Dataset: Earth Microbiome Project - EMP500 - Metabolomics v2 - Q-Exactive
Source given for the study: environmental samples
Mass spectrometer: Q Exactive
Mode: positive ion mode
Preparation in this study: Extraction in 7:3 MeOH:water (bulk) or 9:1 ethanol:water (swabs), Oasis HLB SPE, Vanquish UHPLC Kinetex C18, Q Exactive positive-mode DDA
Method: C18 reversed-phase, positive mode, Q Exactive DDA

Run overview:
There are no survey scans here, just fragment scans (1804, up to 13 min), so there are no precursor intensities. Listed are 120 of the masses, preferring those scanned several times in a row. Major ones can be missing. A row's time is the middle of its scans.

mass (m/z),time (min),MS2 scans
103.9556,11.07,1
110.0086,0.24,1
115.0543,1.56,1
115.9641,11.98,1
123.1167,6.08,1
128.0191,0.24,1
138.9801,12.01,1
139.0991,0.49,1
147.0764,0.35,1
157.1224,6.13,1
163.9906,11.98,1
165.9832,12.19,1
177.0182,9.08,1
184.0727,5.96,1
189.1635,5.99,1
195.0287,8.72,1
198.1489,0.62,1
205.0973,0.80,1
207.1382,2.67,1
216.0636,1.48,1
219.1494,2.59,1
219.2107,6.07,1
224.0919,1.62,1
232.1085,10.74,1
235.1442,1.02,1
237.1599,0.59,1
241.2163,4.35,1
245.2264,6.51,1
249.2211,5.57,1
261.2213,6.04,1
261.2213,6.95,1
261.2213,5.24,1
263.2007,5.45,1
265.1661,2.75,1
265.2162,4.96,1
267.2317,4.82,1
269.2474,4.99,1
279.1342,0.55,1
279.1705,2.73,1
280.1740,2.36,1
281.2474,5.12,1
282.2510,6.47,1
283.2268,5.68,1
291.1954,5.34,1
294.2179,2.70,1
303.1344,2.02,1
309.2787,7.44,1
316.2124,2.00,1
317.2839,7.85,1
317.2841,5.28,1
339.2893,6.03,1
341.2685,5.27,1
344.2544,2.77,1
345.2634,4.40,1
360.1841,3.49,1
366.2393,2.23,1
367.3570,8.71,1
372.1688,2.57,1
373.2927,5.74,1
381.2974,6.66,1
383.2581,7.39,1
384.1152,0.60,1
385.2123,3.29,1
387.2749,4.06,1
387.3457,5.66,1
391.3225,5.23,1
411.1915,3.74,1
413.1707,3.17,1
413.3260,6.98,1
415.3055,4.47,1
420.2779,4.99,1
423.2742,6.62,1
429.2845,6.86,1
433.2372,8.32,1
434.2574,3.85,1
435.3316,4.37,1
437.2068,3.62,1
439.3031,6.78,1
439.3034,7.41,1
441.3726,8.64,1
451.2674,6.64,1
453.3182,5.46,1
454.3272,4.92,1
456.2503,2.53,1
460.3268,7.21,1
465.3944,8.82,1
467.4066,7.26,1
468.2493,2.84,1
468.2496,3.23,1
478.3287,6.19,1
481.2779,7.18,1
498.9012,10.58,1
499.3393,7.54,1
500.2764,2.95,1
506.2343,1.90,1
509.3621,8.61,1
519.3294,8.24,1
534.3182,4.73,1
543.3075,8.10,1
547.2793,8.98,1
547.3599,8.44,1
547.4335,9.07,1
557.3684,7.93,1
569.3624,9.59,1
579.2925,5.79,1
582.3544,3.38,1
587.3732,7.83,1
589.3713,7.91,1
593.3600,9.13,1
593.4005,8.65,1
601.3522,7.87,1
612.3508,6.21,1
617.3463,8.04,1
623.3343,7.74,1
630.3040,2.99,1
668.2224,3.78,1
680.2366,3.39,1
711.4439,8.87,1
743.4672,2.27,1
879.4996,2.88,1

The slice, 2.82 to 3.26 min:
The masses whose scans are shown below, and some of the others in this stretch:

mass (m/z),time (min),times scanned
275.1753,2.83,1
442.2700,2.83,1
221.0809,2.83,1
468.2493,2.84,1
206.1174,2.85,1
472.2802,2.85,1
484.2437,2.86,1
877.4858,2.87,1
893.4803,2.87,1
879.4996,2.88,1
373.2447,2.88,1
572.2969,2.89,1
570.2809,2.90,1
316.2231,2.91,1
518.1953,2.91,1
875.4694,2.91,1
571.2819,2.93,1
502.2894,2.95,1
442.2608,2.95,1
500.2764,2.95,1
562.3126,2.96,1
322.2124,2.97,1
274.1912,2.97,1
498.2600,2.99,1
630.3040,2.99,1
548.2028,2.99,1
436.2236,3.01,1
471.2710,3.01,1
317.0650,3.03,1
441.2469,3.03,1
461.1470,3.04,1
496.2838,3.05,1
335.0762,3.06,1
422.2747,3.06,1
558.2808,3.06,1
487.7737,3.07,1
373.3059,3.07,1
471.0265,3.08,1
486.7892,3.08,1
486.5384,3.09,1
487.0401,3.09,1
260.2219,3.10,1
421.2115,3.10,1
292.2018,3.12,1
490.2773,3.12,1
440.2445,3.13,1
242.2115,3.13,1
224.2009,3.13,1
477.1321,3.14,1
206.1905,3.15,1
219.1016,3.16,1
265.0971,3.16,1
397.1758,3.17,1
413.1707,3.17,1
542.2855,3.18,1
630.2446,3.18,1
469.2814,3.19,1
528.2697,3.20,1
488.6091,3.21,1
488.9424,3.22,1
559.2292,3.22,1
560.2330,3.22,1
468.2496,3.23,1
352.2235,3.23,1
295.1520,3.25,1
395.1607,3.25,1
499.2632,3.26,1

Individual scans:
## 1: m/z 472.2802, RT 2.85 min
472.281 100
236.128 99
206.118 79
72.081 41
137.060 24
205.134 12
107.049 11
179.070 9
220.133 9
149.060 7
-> Ion C26H38N3O5+, likely [M+H]+ of C26H37N3O5; structure open. Class: Phenols.
Candidates for C26H37N3O5 [M+H]+, with the chance of each:
  COc1cc(CCC(=O)NCCCN(CCCCN)C(=O)CCc2ccc(O)cc2)ccc1O (in silico), p=0.12
  COc1cc(CCC(=O)N(CCCCN)CCCNC(=O)CCc2ccc(O)cc2)ccc1O (in silico), p=0.05
  not listed, p=0.83

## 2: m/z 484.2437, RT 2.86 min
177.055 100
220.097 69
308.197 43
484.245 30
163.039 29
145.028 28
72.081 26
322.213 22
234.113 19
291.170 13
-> Formula C26H33N3O6, ion [M+H]+. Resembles Caffeoyl,feruloyl-spermidine (COc1cc(C=CC(=O)NCCCCNCCCNC(=O)C=Cc2ccc(O)c(O)c2)ccc1O) but not peak for peak; possibly an isomer. Compound class: Phenylpropanoids and polyketides > Cinnamic acids and derivatives.

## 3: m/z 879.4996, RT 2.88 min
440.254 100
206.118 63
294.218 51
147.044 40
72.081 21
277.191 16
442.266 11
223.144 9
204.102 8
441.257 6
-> Best ion formula, uncertain: C50H67N6O8+.

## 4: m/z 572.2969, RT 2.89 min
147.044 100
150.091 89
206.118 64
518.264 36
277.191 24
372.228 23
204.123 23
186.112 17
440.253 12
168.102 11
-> Mass differences fit 3 H2O to 518.264, C5H8O4 to 440.253. Low-mass fragments fit 150.091 C9H12NO+. Ranked ion formulas (unconfirmed): C30H42N3O8+ 0.40. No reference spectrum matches.

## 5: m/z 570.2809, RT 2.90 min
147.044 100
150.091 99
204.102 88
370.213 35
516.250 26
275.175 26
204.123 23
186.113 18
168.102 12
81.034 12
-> Mass differences fit 3 H2O to 516.250. Ion C30H40N3O8+, likely [M+H]+ of C30H39N3O8; structure open.

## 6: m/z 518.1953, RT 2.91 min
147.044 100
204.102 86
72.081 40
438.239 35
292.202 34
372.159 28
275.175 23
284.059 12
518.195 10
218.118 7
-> Mass differences fit SO3 to 438.239. Ion C25H32N3O7S+, likely [M+H]+ of C25H31N3O7S; structure open.

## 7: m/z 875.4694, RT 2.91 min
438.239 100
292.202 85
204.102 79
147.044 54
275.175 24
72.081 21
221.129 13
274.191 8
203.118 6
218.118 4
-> Best ion formula, uncertain: C50H63N6O8+.

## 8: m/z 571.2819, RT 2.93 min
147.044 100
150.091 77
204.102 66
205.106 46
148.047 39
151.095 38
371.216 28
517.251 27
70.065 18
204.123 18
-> Mass differences fit 3 H2O to 517.251. Low-mass fragments fit 150.091 C9H12NO+, 70.065 C4H8N+. Formula: undetermined. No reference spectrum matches.

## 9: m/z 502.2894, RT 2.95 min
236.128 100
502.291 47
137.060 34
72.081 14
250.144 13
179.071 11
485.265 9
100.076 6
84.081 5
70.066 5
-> Ion C27H40N3O6+, likely [M+H]+ of C27H39N3O6; structure open. Class: Phenols.
Candidates for C27H39N3O6 [M+H]+, with the chance of each:
  COc1cc(CCC(=O)NCCCCNCCCNC(=O)CCc2ccc(O)c(OC)c2)ccc1O (in silico), p=0.16
  COc1ccc(CCC(=O)NCCCCNCCCNC(=O)CCc2ccc(OC)c(O)c2)cc1O (in silico), p=0.03
  not listed, p=0.81

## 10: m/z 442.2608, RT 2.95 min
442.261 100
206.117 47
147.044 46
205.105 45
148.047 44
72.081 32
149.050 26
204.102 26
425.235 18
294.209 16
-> Low-mass fragments fit 72.081 C4H10N+. Formula: undetermined. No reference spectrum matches.

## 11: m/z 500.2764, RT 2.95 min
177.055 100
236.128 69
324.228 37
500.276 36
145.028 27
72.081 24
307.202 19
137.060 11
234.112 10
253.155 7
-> Ion C27H38N3O6+, likely [M+H]+ of C27H37N3O6; structure open.
Candidates for C27H37N3O6 [M+H]+, with the chance of each:
  COc1cc(C=CC(=O)NCCCCNCCCNC(=O)CCc2ccc(O)c(OC)c2)ccc1O (in silico), p=0.09
  COc1cc(C=CC(=O)N(CCCCN)CCCNC(=O)CCc2ccc(O)c(OC)c2)ccc1O (in silico), p=0.05
  not listed, p=0.86

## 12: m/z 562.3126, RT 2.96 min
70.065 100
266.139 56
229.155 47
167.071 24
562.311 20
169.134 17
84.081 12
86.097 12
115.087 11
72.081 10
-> Low-mass fragments fit 169.134 C9H17N2O+, 167.071 C9H11O3+, 86.097 C5H12N+, 84.081 C5H10N+, 70.065 C4H8N+. Ranked ion formulas (unconfirmed): C29H44N3O8+ 0.61. Top candidate: [M+H]+ of C29H43N3O8. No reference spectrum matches.

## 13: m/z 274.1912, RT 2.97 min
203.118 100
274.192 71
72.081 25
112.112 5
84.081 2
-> Ion C16H24N3O+, likely [M+H]+ of C16H23N3O; structure open.
Candidates for C16H23N3O [M+H]+, with the chance of each:
  1-(5-tert-butyl-1,3-benzoxazol-2-yl)piperidin-4-amine, CC(C)(C)c1ccc2oc(N3CCC(N)CC3)nc2c1, p=0.33
  not listed, p=0.67

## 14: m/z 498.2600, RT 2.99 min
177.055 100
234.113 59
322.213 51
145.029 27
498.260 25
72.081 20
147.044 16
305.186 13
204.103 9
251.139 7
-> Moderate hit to Di-feruloyl-spermidine, COc1cc(C=CC(=O)NCCCCNCCCNC(=O)C=Cc2ccc(O)c(OC)c2)ccc1O; C27H35N3O6 as [M+H]+. The formula is firmer than the structure. (Benzenoids > Phenols)

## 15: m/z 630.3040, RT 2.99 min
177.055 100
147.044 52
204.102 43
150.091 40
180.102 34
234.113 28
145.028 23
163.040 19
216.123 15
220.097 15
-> Ion C32H44N3O10+, likely [M+H]+ of C32H43N3O10; structure open.

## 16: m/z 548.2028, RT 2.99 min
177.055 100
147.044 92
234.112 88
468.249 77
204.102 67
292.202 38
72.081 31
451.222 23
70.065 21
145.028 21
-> Low-mass fragments fit 72.081 C4H10N+, 70.065 C4H8N+. Ranked ion formulas (unconfirmed): C29H30N3O8+ 0.33. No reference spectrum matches.

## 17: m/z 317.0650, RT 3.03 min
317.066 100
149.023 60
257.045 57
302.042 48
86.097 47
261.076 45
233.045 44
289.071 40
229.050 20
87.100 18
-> Mass differences fit CO to 289.071, C2H4O2 to 257.045. Low-mass fragments fit 86.097 C5H12N+. Formula: undetermined. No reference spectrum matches.

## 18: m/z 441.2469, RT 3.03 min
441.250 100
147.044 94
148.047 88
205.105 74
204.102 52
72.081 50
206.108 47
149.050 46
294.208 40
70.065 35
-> Low-mass fragments fit 72.081 C4H10N+, 70.065 C4H8N+. Formula: undetermined. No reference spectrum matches.

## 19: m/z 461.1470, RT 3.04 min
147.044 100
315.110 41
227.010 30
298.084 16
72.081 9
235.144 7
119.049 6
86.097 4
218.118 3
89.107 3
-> Low-mass fragments fit 72.081 C4H10N+. Ranked ion formulas (unconfirmed): C22H26N2O7P+ 0.78. Top candidate: [M+H]+ of C22H25N2O7P. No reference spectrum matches.

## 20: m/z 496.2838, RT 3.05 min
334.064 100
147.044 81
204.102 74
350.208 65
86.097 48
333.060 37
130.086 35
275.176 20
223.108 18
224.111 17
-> Low-mass fragments fit 130.086 C6H12NO2+, 86.097 C5H12N+. Formula: undetermined. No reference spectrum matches.

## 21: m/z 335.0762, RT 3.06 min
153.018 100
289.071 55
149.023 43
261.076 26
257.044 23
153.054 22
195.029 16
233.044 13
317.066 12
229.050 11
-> Mass differences fit H2O to 317.066, CH2O2 to 289.071, C2H2O3 to 261.076. [M+H]+ of C16H14O8; a weak lead is Hovenitin II, COc1cc(C2Oc3cc(O)cc(O)c3C(=O)C2O)cc(O)c1O or something close to it. Class: Flavonoids.
Candidates for C16H14O8 [M+H]+, with the chance of each:
  Hovenitin II, COc1cc(C2Oc3cc(O)cc(O)c3C(=O)C2O)cc(O)c1O, p=0.05
  COc1c(O)cc(C2Oc3cc(O)cc(O)c3C(=O)C2O)cc1O, p=0.05
  COc1c(O)cc(CC2(O)Oc3cc(O)cc(O)c3C2=O)cc1O, p=0.04
  not listed, p=0.86

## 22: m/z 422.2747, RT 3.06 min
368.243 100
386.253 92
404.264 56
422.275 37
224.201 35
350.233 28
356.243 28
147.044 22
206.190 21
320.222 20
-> Ion C20H40NO8+, likely [M+H]+ of C20H39NO8; structure open.

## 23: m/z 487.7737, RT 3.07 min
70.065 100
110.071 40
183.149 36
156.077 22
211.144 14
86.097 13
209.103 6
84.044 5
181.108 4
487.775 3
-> Low-mass fragments fit 156.077 C6H10N3O2+, 110.071 C5H8N3+, 86.097 C5H12N+, 70.065 C4H8N+. Formula: undetermined. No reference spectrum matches.

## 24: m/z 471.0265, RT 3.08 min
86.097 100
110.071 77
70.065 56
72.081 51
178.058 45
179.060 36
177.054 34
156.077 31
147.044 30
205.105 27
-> Low-mass fragments fit 156.077 C6H10N3O2+, 110.071 C5H8N3+, 86.097 C5H12N+, 72.081 C4H10N+, 70.065 C4H8N+. Formula: undetermined. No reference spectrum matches.

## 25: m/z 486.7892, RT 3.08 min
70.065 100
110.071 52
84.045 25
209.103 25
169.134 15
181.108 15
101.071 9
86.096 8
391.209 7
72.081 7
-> Low-mass fragments fit 169.134 C9H17N2O+, 110.071 C5H8N3+, 101.071 C4H9N2O+, 84.045 C4H6NO+, 70.065 C4H8N+. Formula: undetermined. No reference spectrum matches.

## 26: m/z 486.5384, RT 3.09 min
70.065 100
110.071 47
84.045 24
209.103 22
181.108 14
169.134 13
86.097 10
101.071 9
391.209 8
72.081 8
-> Low-mass fragments fit 169.134 C9H17N2O+, 110.071 C5H8N3+, 86.097 C5H12N+, 84.045 C4H6NO+, 70.065 C4H8N+. Formula: undetermined. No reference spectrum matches.

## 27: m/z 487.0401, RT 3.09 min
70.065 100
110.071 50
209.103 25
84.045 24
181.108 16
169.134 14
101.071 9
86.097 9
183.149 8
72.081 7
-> Low-mass fragments fit 169.134 C9H17N2O+, 110.071 C5H8N3+, 101.071 C4H9N2O+, 84.045 C4H6NO+, 70.065 C4H8N+. Formula: undetermined. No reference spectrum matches.

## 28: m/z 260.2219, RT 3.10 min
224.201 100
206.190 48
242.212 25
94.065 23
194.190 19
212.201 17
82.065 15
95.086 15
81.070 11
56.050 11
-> The ion is C14H30NO3+.

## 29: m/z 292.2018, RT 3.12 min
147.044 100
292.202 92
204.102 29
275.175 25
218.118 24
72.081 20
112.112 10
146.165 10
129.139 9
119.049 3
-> The ion is C16H26N3O2+. Class: Benzene and substituted derivatives.

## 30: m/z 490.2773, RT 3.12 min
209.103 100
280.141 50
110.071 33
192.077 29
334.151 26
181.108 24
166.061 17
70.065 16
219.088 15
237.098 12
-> Best ion formula, uncertain: C23H36N7O5+.

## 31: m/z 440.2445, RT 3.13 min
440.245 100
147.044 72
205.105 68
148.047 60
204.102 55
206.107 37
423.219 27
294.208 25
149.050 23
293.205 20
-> Mass differences fit NH3 to 423.219. Formula: undetermined. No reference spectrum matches.

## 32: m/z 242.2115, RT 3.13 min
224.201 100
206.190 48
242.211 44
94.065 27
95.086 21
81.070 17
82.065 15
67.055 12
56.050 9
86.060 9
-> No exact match. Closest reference: 2-hydroxypentadecanal oxime, CCCCCCCCCCCCCC(O)C=NO ([M+H]+ 258.2428), shifted by -16.0313 (-CH4). Ion C14H28NO2+, neutral C14H27NO2. The link is tentative.

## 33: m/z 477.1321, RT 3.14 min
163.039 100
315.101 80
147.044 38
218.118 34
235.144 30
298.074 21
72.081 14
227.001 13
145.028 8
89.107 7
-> Ion C22H25N2O8S+, likely [M+H]+ of C22H24N2O8S; structure open.

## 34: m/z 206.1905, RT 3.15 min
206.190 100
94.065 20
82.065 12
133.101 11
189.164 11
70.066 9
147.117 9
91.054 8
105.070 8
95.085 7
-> Comes out with scan 32, and together they fit one molecule, C14H27NO2, as [M+H]+ there and [M+H-2H2O]+ here. So this ion is probably C14H24N+.

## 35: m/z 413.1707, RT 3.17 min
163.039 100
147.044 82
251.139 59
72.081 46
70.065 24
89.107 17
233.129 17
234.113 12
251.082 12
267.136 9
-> Ion C22H25N2O6+, likely [M+H]+ of C22H24N2O6; structure open. Class: Cinnamic acids and derivatives.
Candidates for C22H24N2O6 [M+H]+, with the chance of each:
  NCCCCN(C(=O)C=Cc1ccc(O)c(O)c1)C(=O)C=Cc1ccc(O)c(O)c1, p=0.10
  Dicaffeoylputrescine, O=C(C=Cc1ccc(O)c(O)c1)NCCCCNC(=O)C=Cc1ccc(O)c(O)c1, p=0.05
  not listed, p=0.85

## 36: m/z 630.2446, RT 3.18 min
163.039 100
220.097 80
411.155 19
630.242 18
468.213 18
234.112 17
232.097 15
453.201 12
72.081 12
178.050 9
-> Best ion formula, uncertain: C34H36N3O9+.

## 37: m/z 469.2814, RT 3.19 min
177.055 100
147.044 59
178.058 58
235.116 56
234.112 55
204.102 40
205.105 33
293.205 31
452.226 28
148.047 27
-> Formula: undetermined. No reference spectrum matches.

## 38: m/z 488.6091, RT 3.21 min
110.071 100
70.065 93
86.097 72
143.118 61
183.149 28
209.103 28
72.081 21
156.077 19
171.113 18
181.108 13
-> Low-mass fragments fit 143.118 C7H15N2O+, 110.071 C5H8N3+, 86.097 C5H12N+, 72.081 C4H10N+, 70.065 C4H8N+. Formula: undetermined. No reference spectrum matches.

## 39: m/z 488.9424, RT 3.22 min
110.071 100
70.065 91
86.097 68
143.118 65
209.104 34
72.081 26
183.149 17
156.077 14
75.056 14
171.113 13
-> Low-mass fragments fit 143.118 C7H15N2O+, 110.071 C5H8N3+, 86.097 C5H12N+, 72.081 C4H10N+, 70.065 C4H8N+. Formula: undetermined. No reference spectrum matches.

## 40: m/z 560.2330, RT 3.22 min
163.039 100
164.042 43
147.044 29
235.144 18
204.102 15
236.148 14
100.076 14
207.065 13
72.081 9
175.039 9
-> Best ion formula, uncertain: C25H38NO13+.

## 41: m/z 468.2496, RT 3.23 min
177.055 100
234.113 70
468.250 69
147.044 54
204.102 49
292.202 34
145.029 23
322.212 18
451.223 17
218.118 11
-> The ion is C26H34N3O5+. Class: Cinnamic acids and derivatives.

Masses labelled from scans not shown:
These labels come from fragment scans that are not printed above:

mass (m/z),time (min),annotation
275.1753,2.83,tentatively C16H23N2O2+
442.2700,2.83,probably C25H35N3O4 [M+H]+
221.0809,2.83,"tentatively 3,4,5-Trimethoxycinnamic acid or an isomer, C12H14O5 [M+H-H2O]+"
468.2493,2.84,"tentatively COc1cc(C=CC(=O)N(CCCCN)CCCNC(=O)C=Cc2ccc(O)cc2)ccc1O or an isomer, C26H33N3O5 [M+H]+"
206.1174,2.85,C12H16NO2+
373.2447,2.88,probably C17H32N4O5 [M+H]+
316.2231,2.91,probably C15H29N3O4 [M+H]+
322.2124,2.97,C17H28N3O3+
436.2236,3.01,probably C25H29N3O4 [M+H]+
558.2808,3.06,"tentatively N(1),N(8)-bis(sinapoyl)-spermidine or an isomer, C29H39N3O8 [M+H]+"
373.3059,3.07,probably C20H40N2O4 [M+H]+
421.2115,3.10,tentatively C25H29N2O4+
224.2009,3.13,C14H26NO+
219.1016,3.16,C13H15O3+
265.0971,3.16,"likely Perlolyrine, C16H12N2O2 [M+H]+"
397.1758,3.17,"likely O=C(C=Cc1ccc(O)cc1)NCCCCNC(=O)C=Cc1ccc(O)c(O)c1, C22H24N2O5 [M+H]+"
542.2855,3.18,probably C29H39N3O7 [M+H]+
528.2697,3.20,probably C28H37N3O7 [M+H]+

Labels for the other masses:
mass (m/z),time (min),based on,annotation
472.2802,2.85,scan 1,probably C26H37N3O5 [M+H]+
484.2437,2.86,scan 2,"tentatively Caffeoyl,feruloyl-spermidine or an isomer, C26H33N3O6 [M+H]+"
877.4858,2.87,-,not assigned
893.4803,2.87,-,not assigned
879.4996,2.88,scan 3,tentatively C50H67N6O8+
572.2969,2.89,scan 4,not assigned
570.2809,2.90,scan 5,probably C30H39N3O8 [M+H]+
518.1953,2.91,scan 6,probably C25H31N3O7S [M+H]+
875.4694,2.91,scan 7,tentatively C50H63N6O8+
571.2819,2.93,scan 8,not assigned
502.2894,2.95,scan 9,probably C27H39N3O6 [M+H]+
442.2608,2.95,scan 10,not assigned
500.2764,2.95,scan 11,probably C27H37N3O6 [M+H]+
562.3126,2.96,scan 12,not assigned
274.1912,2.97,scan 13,probably C16H23N3O [M+H]+
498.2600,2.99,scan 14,"tentatively Di-feruloyl-spermidine or an isomer, C27H35N3O6 [M+H]+"
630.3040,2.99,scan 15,probably C32H43N3O10 [M+H]+
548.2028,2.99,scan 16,not assigned
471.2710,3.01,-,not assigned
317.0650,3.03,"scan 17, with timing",probably [M+H-H2O]+ of the molecule that gives 335.0762 (tentatively Hovenitin II or an isomer)
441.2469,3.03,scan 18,not assigned
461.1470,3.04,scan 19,not assigned
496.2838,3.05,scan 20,not assigned
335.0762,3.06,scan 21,"tentatively Hovenitin II or an isomer, C16H14O8 [M+H]+"
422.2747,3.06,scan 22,probably C20H39NO8 [M+H]+
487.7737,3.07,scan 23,not assigned
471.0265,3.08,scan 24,not assigned
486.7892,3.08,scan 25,not assigned
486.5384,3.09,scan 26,not assigned
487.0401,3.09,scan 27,not assigned
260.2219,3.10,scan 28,C14H30NO3+
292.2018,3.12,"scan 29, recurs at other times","C16H26N3O2+ (perhaps background, or a peak's tail)"
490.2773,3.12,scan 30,tentatively C23H36N7O5+
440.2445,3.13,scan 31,not assigned
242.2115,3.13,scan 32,probably C14H27NO2 [M+H]+
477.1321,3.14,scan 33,probably C22H24N2O8S [M+H]+
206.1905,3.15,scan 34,C14H24N+
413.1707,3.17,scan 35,probably C22H24N2O6 [M+H]+
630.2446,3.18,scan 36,tentatively C34H36N3O9+
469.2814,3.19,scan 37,not assigned
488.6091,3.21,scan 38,not assigned
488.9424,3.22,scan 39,not assigned
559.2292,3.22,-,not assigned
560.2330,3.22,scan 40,tentatively C25H38NO13+
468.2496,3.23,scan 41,C26H34N3O5+
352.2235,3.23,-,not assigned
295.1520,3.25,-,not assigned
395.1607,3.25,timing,probably [M+H-H2O]+ of the molecule that gives 413.1707 (C22H24N2O6)
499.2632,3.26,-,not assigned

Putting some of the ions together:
- At 3.06 min, 2 masses probably come from one molecule, tentatively Hovenitin II or an isomer (C16H14O8): 335.0762 [M+H]+ and 317.0650 [M+H-H2O]+.
- At 3.17 min, 2 masses probably come from one molecule, C22H24N2O6: 413.1707 [M+H]+ and 395.1607 [M+H-H2O]+.